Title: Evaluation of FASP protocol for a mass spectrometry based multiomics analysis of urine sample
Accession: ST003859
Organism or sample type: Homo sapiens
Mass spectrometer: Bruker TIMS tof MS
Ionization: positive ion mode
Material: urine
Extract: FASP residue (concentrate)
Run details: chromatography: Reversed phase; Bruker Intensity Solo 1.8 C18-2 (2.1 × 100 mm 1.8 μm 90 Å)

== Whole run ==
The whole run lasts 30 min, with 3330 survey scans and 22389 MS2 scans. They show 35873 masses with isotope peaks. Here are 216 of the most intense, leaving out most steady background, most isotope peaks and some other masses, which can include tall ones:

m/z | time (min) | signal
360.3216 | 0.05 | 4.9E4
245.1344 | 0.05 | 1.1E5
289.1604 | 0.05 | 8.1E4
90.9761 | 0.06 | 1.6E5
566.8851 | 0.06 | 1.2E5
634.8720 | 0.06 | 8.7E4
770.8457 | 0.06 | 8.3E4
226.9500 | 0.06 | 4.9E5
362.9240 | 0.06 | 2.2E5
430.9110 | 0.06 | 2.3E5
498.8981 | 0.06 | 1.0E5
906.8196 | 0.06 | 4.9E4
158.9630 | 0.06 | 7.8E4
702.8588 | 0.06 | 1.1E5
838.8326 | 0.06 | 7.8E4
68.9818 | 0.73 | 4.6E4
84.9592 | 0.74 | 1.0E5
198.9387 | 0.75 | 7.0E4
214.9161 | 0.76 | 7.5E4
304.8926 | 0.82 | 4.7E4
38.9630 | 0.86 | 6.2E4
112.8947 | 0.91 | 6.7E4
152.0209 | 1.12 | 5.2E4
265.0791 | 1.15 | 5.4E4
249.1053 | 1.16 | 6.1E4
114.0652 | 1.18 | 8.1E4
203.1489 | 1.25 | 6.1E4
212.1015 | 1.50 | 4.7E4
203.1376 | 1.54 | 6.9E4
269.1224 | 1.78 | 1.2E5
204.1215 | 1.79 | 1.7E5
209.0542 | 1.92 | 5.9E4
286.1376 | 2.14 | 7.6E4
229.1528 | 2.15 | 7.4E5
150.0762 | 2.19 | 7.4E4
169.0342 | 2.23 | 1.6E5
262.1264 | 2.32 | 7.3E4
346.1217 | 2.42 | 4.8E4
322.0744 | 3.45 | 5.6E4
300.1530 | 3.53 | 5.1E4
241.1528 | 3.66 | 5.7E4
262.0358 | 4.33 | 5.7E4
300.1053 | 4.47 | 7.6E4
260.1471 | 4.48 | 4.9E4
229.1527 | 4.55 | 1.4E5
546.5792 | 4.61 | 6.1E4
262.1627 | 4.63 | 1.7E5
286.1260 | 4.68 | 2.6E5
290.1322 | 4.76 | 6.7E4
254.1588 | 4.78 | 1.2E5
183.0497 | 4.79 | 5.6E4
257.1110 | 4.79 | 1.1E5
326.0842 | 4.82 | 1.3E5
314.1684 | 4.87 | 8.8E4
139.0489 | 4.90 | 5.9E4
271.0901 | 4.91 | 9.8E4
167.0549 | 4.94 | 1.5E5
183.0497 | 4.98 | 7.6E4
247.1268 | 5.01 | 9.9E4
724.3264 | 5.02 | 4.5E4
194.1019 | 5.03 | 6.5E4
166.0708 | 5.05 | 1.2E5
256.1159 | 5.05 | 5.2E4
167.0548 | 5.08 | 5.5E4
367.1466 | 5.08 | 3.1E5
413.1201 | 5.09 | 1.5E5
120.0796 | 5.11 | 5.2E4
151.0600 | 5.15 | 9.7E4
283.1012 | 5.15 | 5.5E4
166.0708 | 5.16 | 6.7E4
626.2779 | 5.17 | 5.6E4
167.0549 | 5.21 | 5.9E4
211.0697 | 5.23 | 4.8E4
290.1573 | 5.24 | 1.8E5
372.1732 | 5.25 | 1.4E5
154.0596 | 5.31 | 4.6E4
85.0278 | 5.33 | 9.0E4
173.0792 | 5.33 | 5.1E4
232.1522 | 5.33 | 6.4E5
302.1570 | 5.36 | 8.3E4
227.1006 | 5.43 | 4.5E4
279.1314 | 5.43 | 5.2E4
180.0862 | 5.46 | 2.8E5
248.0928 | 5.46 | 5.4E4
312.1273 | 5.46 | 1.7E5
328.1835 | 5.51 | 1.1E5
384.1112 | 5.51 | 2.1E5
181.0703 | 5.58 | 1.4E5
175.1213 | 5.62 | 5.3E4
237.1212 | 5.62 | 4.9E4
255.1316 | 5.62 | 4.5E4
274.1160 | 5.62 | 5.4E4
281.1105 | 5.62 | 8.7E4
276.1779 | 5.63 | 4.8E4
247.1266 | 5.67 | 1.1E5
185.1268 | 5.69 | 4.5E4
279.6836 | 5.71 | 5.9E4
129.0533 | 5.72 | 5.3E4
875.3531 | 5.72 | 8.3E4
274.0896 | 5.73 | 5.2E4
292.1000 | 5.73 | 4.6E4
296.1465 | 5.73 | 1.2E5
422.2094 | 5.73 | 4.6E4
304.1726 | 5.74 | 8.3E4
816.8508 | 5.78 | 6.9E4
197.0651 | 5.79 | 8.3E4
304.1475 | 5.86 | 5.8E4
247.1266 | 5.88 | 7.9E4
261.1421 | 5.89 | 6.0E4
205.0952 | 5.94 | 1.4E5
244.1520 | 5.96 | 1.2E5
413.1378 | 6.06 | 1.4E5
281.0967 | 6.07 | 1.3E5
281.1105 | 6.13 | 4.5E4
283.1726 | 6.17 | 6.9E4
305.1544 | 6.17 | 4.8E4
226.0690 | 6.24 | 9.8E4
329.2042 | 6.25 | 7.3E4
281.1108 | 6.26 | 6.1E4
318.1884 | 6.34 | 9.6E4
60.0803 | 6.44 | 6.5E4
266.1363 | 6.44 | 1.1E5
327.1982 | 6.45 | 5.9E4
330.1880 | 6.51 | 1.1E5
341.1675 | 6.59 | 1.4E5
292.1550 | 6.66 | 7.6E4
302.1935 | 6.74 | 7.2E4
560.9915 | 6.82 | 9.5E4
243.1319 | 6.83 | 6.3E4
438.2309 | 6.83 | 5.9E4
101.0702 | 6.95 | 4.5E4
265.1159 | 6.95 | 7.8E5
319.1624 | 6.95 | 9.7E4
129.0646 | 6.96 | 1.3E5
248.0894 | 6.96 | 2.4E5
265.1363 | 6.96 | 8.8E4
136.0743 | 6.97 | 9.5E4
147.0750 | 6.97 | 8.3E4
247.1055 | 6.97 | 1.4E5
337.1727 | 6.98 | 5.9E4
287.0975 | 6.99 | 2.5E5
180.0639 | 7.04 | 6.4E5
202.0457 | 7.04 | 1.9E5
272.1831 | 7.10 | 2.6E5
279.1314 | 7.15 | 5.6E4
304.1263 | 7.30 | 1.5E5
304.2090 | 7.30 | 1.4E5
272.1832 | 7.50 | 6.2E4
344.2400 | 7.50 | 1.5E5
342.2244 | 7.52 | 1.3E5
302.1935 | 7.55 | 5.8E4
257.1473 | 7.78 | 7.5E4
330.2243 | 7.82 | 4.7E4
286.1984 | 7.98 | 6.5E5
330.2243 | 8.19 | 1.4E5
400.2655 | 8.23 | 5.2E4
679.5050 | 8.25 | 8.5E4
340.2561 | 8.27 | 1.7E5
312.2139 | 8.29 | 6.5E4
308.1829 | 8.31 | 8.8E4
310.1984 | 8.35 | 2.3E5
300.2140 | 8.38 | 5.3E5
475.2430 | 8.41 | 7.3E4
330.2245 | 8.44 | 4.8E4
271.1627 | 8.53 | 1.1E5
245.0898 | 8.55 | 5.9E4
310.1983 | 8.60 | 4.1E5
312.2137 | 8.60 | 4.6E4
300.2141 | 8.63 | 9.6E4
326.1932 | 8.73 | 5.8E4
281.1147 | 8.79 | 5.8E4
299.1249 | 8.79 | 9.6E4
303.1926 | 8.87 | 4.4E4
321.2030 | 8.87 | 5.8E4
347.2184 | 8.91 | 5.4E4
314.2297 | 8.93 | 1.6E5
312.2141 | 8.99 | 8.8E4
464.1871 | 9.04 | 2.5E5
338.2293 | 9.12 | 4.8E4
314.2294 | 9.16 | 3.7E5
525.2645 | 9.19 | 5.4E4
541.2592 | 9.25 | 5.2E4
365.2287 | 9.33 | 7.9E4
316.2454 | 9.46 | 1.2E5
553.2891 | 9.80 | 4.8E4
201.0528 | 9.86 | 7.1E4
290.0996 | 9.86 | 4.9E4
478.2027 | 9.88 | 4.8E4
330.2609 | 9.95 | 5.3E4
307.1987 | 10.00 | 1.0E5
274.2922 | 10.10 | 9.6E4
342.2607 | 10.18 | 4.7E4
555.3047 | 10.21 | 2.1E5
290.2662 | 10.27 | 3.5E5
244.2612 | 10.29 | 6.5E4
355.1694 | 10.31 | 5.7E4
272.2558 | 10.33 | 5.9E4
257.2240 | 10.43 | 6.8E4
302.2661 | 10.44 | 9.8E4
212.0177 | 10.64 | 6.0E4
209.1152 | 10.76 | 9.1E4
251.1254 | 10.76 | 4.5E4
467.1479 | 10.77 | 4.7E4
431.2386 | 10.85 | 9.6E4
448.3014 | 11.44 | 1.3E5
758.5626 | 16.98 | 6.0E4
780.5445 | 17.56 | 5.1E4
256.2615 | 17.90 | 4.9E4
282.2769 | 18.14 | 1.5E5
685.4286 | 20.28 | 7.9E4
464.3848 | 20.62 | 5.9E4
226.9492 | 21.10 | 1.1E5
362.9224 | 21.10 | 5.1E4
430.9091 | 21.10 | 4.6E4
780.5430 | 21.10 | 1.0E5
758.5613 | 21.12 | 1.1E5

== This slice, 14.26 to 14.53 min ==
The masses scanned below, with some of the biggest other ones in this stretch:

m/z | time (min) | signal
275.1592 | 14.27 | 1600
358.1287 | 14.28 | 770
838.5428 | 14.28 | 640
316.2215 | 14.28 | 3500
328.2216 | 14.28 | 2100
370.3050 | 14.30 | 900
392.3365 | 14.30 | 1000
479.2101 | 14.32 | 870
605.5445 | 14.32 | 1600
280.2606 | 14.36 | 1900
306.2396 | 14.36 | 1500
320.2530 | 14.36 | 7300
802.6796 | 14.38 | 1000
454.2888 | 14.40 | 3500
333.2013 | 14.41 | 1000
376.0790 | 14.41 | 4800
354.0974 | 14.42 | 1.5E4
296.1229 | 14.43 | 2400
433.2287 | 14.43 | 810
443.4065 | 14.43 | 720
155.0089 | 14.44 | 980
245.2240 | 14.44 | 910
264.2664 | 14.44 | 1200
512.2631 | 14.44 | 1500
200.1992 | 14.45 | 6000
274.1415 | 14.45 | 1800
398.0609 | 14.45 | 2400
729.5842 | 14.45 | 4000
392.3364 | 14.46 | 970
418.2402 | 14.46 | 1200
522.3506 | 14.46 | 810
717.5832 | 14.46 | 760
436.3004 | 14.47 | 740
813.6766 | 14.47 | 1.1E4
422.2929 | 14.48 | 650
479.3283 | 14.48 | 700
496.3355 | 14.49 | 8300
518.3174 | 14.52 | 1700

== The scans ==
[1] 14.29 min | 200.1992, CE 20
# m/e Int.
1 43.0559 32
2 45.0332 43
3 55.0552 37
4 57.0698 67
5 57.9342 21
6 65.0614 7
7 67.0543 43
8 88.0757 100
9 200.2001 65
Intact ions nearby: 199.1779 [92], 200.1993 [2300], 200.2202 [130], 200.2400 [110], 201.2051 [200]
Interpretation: C12H26NO+; most likely C12H25NO as [M+H]+. No structure assigned. Confidence 0.95.
Ranked candidates for C12H25NO [M+H]+:
- Dodecanamide, CCCCCCCCCCCC(N)=O (0.41)
- something else (0.59)
Fragment ions:
- m/z 45.0332 C2H5O+ loss of C10H21N
- m/z 57.0698 C4H9+ loss of C8H17NO
- m/z 67.0543 C5H7+
- m/z 88.0757 C4H10NO+ loss of C8H16
- m/z 200.2001 C12H26NO+ precursor

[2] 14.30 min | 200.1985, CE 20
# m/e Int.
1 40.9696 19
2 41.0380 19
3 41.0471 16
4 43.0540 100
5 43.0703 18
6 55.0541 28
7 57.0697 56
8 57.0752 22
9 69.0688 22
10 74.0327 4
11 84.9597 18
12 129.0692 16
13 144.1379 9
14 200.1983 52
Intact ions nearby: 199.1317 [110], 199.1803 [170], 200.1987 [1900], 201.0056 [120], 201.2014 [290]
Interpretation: Ion formula probably C12H26NO+. Confidence 0.89.
Fragment ions:
- m/z 41.0380 C3H5+ loss of C9H21NO
- m/z 43.0540 C3H7+ loss of C9H19NO
- m/z 55.0541 C4H7+ loss of C8H19NO
- m/z 57.0697 C4H9+ loss of C8H17NO
- m/z 69.0688 C5H9+ loss of C7H17NO
- m/z 144.1379 C8H18NO+ loss of C4H8
- m/z 200.1983 C12H26NO+ precursor

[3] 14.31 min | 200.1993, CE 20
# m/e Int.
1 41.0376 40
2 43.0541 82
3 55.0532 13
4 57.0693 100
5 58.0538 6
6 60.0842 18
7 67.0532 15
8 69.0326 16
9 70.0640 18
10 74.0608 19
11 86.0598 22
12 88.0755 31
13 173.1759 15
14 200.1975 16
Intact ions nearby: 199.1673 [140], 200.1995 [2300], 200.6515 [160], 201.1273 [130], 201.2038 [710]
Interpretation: C12H26NO+; most likely C12H25NO as [M+H]+. No structure assigned. Confidence 0.92. Class: Fatty Acyls.
Fragment ions:
- m/z 41.0376 C3H5+ loss of C9H21NO
- m/z 43.0541 C3H7+ loss of C9H19NO
- m/z 55.0532 C4H7+ loss of C8H19NO
- m/z 57.0693 C4H9+ loss of C8H17NO
- m/z 67.0532 C5H7+
- m/z 69.0326 C4H5O+
- m/z 70.0640 C4H8N+ loss of C8H18O
- m/z 86.0598 C4H8NO+ loss of C8H18
- m/z 88.0755 C4H10NO+ loss of C8H16
- m/z 200.1975 C12H26NO+ precursor

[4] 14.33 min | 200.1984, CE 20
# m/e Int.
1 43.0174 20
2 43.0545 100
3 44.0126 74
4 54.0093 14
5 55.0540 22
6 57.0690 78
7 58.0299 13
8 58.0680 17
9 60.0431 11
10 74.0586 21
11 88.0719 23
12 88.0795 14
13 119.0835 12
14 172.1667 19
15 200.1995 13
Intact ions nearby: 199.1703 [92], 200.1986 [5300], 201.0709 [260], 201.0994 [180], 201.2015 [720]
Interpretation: Ion formula probably C12H26NO+. Confidence 0.71.
Fragment ions:
- m/z 43.0174 C2H3O+ loss of C10H23N
- m/z 43.0545 C3H7+ loss of C9H19NO
- m/z 44.0126 CH2NO+ loss of C11H24
- m/z 55.0540 C4H7+ loss of C8H19NO
- m/z 57.0690 C4H9+ loss of C8H17NO
- m/z 60.0431 C2H6NO+ loss of C10H20
- m/z 74.0586 C3H8NO+ loss of C9H18
- m/z 200.1995 C12H26NO+ precursor

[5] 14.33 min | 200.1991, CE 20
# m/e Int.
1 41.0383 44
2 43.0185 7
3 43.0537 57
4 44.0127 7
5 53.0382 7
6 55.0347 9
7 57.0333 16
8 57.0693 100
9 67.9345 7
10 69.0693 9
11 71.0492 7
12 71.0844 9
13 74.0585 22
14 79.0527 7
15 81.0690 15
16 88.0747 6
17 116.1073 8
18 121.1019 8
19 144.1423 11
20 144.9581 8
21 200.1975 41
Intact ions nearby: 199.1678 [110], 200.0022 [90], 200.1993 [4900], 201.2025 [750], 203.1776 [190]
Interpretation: C12H26NO+; most likely C12H25NO as [M+H]+. No structure assigned. Confidence 0.74.
Ranked candidates for C12H25NO [M+H]+:
- Dodecanamide, CCCCCCCCCCCC(N)=O (0.39)
- something else (0.61)
Fragment ions:
- m/z 41.0383 C3H5+ loss of C9H21NO
- m/z 43.0185 C2H3O+ loss of C10H23N
- m/z 43.0537 C3H7+ loss of C9H19NO
- m/z 44.0127 CH2NO+ loss of C11H24
- m/z 53.0382 C4H5+
- m/z 57.0333 C3H5O+ loss of C9H21N
- m/z 57.0693 C4H9+ loss of C8H17NO
- m/z 69.0693 C5H9+ loss of C7H17NO
- m/z 71.0492 C4H7O+ loss of C8H19N
- m/z 71.0844 C5H11+ loss of C7H15NO
- m/z 74.0585 C3H8NO+ loss of C9H18
- m/z 79.0527 C6H7+
- m/z 81.0690 C6H9+
- m/z 88.0747 C4H10NO+ loss of C8H16
- m/z 200.1975 C12H26NO+ precursor

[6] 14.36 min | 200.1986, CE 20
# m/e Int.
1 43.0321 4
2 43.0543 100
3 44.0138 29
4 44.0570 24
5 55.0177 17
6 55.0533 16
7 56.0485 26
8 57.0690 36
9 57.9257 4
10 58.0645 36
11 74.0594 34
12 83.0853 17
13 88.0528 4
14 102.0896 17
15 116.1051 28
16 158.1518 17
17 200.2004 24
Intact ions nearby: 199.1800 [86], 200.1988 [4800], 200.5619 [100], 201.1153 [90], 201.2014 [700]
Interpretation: Ion formula C12H26NO+; adduct and structure open. Confidence 0.91.
Ranked candidates for C12H25NO [M+H]+:
- Dodecanamide, CCCCCCCCCCCC(N)=O (0.11)
- something else (0.89)
Fragment ions:
- m/z 43.0543 C3H7+ loss of C9H19NO
- m/z 55.0177 C3H3O+
- m/z 55.0533 C4H7+ loss of C8H19NO
- m/z 56.0485 C3H6N+ loss of C9H20O
- m/z 57.0690 C4H9+ loss of C8H17NO
- m/z 58.0645 C3H8N+ loss of C9H18O
- m/z 74.0594 C3H8NO+ loss of C9H18
- m/z 83.0853 C6H11+ loss of C6H15NO
- m/z 102.0896 C5H12NO+ loss of C7H14
- m/z 158.1518 C9H20NO+ loss of C3H6
- m/z 200.2004 C12H26NO+ precursor

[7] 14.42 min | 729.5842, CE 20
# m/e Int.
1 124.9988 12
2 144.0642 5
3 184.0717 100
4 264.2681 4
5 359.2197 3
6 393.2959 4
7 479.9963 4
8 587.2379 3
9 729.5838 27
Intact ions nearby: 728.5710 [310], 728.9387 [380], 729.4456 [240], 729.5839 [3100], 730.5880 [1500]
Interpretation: SM 36:2;O2, C41H81N2O6P, [M+H]+; sphingomyelin by its class-specific fragments.
Fragment ions:
- m/z 124.9988 C2H6O4P+
- m/z 144.0642 C6H10NO3+
- m/z 184.0717 C5H15NO4P+
- m/z 729.5838 C41H82N2O6P+ precursor

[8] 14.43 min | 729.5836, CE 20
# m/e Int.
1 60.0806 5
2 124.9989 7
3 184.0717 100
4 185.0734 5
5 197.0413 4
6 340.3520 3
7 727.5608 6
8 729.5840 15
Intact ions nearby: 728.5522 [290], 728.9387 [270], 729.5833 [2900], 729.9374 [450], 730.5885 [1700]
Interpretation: Fragments are those of a sphingomyelin. Mass fits SM 36:2;O2, C41H81N2O6P, as [M+H]+.
Fragment ions:
- m/z 60.0806 C3H10N+
- m/z 124.9989 C2H6O4P+
- m/z 184.0717 C5H15NO4P+
- m/z 729.5840 C41H82N2O6P+ precursor

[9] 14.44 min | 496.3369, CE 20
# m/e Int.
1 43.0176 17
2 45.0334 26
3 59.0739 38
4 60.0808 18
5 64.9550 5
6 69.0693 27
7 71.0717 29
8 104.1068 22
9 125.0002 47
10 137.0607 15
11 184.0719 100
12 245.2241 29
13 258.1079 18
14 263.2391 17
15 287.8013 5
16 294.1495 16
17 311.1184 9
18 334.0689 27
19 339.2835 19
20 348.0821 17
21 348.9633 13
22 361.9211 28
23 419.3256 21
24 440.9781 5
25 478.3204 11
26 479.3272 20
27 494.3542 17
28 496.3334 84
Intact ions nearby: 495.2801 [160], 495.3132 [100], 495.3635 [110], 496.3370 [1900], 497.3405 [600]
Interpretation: Lipid: LPC 16:0 (C24H50NO7P, [M+H]+).
Fragment ions:
- m/z 43.0176 C2H3O+
- m/z 45.0334 C2H5O+
- m/z 60.0808 C3H10N+
- m/z 69.0693 C5H9+
- m/z 104.1068 C5H14NO+
- m/z 184.0719 C5H15NO4P+
- m/z 245.2241 C18H29+
- m/z 258.1079 C8H21NO6P+
- m/z 419.3256 C23H48O4P+ loss of CH3NO3
- m/z 496.3334 C24H51NO7P+ precursor

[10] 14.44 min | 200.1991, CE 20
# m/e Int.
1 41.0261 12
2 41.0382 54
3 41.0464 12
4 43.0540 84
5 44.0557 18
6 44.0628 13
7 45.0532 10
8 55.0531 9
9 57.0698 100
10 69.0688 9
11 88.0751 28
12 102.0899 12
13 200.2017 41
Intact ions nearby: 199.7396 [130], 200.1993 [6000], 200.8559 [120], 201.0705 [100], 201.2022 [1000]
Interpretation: C12H26NO+; most likely C12H25NO as [M+H]+. No structure assigned. Confidence 0.95.
Ranked candidates for C12H25NO [M+H]+:
- Dodecanamide, CCCCCCCCCCCC(N)=O (0.10)
- something else (0.90)
Fragment ions:
- m/z 41.0382 C3H5+ loss of C9H21NO
- m/z 43.0540 C3H7+ loss of C9H19NO
- m/z 55.0531 C4H7+ loss of C8H19NO
- m/z 57.0698 C4H9+ loss of C8H17NO
- m/z 69.0688 C5H9+ loss of C7H17NO
- m/z 88.0751 C4H10NO+ loss of C8H16
- m/z 102.0899 C5H12NO+ loss of C7H14
- m/z 200.2017 C12H26NO+ precursor

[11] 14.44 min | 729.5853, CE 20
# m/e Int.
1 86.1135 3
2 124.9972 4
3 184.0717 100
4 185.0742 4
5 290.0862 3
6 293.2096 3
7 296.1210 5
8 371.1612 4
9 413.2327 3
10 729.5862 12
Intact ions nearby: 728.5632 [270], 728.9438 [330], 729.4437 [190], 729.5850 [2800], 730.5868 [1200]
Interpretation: Fragments are those of a sphingomyelin. Mass fits SM 36:2;O2, C41H81N2O6P, as [M+H]+.
Fragment ions:
- m/z 124.9972 C4HN2O3+
- m/z 184.0717 C5H15NO4P+
- m/z 729.5862 C41H82N2O6P+ precursor

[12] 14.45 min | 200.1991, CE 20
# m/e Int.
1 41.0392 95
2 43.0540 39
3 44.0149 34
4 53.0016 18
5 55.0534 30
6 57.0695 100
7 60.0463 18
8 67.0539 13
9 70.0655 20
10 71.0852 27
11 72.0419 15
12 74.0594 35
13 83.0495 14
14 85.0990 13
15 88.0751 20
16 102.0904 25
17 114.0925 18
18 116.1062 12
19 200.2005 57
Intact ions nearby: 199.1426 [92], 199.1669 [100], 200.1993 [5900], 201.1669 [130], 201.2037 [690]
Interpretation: Tentatively Dodecanamide, CCCCCCCCCCCC(N)=O or a related isomer (C12H25NO, [M+H]+). Confidence 0.57.
Fragment ions:
- m/z 41.0392 C3H5+ loss of C9H21NO
- m/z 43.0540 C3H7+ loss of C9H19NO
- m/z 55.0534 C4H7+ loss of C8H19NO
- m/z 57.0695 C4H9+ loss of C8H17NO
- m/z 67.0539 C5H7+
- m/z 70.0655 C4H8N+ loss of C8H18O
- m/z 71.0852 C5H11+ loss of C7H15NO
- m/z 74.0594 C3H8NO+ loss of C9H18
- m/z 83.0495 C5H7O+
- m/z 88.0751 C4H10NO+ loss of C8H16
- m/z 102.0904 C5H12NO+ loss of C7H14
- m/z 116.1062 C6H14NO+ loss of C6H12
- m/z 200.2005 C12H26NO+ precursor

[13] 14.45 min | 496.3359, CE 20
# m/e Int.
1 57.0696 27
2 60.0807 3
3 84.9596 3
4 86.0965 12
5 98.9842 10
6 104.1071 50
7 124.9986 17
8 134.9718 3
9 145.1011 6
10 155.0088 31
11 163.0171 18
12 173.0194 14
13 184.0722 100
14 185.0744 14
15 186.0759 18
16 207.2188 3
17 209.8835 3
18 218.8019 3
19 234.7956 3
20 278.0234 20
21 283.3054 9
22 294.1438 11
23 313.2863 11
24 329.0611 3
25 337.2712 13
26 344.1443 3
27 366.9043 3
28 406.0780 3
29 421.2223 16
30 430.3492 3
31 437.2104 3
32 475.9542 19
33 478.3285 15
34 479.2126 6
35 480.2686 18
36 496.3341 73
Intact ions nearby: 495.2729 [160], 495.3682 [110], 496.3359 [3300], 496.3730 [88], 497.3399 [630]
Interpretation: Lipid: LPC 16:0 (C24H50NO7P, [M+H]+).
Fragment ions:
- m/z 57.0696 C4H9+
- m/z 86.0965 C5H12N+
- m/z 98.9842 H4O4P+
- m/z 104.1071 C5H14NO+
- m/z 124.9986 C2H6O4P+
- m/z 145.1011 C11H13+
- m/z 155.0088 C3H8O5P+
- m/z 173.0194 C3H10O6P+
- m/z 184.0722 C5H15NO4P+
- m/z 294.1438 C12H25NO5P+
- m/z 313.2863 C23H37+
- m/z 337.2712 C21H37O3+
- m/z 496.3341 C24H51NO7P+ precursor

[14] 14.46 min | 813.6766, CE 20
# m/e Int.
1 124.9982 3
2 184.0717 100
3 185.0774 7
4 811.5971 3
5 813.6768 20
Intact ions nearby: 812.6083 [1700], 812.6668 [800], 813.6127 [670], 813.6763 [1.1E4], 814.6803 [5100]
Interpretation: Lipid: SM 42:2;O2 (C47H93N2O6P, [M+H]+).
Fragment ions:
- m/z 184.0717 C5H15NO4P+
- m/z 813.6768 C47H94N2O6P+ precursor

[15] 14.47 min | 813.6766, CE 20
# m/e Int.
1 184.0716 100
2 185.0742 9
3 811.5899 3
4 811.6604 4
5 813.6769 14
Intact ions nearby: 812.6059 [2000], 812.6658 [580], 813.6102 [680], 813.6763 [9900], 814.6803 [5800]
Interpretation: sphingomyelin; SM 42:2;O2; C47H93N2O6P; [M+H]+.
Fragment ions:
- m/z 184.0716 C5H15NO4P+
- m/z 813.6769 C47H94N2O6P+ precursor

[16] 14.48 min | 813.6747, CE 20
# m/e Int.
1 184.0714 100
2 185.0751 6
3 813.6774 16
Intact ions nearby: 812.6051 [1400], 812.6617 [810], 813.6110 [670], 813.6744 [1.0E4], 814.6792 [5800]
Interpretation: Lipid: SM 42:2;O2 (C47H93N2O6P, [M+H]+).
Fragment ions:
- m/z 184.0714 C5H15NO4P+
- m/z 813.6774 C47H94N2O6P+ precursor

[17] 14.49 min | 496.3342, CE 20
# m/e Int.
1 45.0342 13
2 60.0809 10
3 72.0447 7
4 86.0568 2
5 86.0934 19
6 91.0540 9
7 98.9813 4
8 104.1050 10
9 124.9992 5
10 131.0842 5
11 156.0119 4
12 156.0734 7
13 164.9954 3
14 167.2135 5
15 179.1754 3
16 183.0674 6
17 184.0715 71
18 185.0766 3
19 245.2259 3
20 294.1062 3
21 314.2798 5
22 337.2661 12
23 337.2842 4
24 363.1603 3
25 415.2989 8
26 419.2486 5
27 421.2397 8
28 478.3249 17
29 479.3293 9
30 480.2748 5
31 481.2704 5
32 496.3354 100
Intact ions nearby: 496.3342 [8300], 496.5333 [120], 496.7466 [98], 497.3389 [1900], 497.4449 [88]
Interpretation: LPC 16:0, C24H50NO7P, [M+H]+; lysophosphatidylcholine by its class-specific fragments.
Fragment ions:
- m/z 45.0342 C2H5O+
- m/z 60.0809 C3H10N+
- m/z 72.0447 C3H6NO+
- m/z 91.0540 C7H7+
- m/z 124.9992 C2H6O4P+
- m/z 131.0842 C10H11+
- m/z 184.0715 C5H15NO4P+
- m/z 337.2842 C18H42O3P+ loss of C6H9NO4
- m/z 478.3249 C24H49NO6P+ loss of H2O
- m/z 496.3354 C24H51NO7P+ precursor

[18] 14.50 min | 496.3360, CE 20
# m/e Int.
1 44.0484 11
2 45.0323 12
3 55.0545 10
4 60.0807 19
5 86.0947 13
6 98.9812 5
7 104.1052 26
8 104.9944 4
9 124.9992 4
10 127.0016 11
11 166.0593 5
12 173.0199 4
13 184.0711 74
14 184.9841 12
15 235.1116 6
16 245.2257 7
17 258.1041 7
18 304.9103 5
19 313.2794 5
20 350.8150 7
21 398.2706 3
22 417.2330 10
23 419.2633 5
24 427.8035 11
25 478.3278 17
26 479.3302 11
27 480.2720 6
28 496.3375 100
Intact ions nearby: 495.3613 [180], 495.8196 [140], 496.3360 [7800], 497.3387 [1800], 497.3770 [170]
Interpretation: LPC 16:0, C24H50NO7P, [M+H]+; lysophosphatidylcholine by its class-specific fragments.
Fragment ions:
- m/z 44.0484 C2H6N+
- m/z 45.0323 C2H5O+
- m/z 55.0545 C4H7+
- m/z 60.0807 C3H10N+
- m/z 124.9992 C2H6O4P+
- m/z 127.0016 C5H3O4+
- m/z 173.0199 C3H10O6P+
- m/z 184.0711 C5H15NO4P+
- m/z 184.9841 C3H6O7P+
- m/z 496.3375 C24H51NO7P+ precursor

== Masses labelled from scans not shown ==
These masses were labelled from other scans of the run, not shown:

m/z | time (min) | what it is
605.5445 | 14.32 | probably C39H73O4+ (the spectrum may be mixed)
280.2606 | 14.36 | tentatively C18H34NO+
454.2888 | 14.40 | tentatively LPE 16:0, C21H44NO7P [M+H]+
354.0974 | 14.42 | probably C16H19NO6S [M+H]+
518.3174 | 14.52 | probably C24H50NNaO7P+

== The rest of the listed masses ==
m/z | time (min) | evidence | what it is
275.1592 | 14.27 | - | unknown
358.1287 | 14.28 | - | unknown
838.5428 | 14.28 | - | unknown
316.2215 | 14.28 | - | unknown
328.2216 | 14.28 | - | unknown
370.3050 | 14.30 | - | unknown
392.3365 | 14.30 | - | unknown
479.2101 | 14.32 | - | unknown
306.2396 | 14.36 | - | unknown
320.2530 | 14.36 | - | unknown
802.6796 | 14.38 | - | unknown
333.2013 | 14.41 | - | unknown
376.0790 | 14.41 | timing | probably [M+Na]+ of the molecule that gives 354.0974 (C16H19NO6S)
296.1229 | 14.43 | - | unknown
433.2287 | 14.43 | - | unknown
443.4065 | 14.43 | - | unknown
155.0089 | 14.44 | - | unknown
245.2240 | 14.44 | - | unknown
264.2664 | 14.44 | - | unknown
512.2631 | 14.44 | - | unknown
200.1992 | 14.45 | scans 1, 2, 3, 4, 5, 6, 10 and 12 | tentatively Dodecanamide or an isomer, C12H25NO [M+H]+, usually a lab contaminant
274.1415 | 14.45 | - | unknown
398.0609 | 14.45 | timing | probably [M+2Na-H]+ of the molecule that gives 354.0974 (C16H19NO6S)
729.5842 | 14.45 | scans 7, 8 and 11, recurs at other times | SM 36:2;O2, C41H81N2O6P [M+H]+ (perhaps background, or a peak's tail)
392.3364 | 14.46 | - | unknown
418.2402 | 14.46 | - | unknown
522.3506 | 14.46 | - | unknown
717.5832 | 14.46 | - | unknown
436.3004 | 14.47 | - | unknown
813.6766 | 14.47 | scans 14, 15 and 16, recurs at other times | SM 42:2;O2, C47H93N2O6P [M+H]+ (perhaps background, or a peak's tail)
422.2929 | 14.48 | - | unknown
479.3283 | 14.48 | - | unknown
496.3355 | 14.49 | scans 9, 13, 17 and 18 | LPC 16:0, C24H50NO7P [M+H]+

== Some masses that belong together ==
- At 14.42 min, 3 masses probably come from one molecule, C16H19NO6S: 354.0974 [M+H]+, 376.0790 [M+Na]+ and 398.0609 [M+2Na-H]+.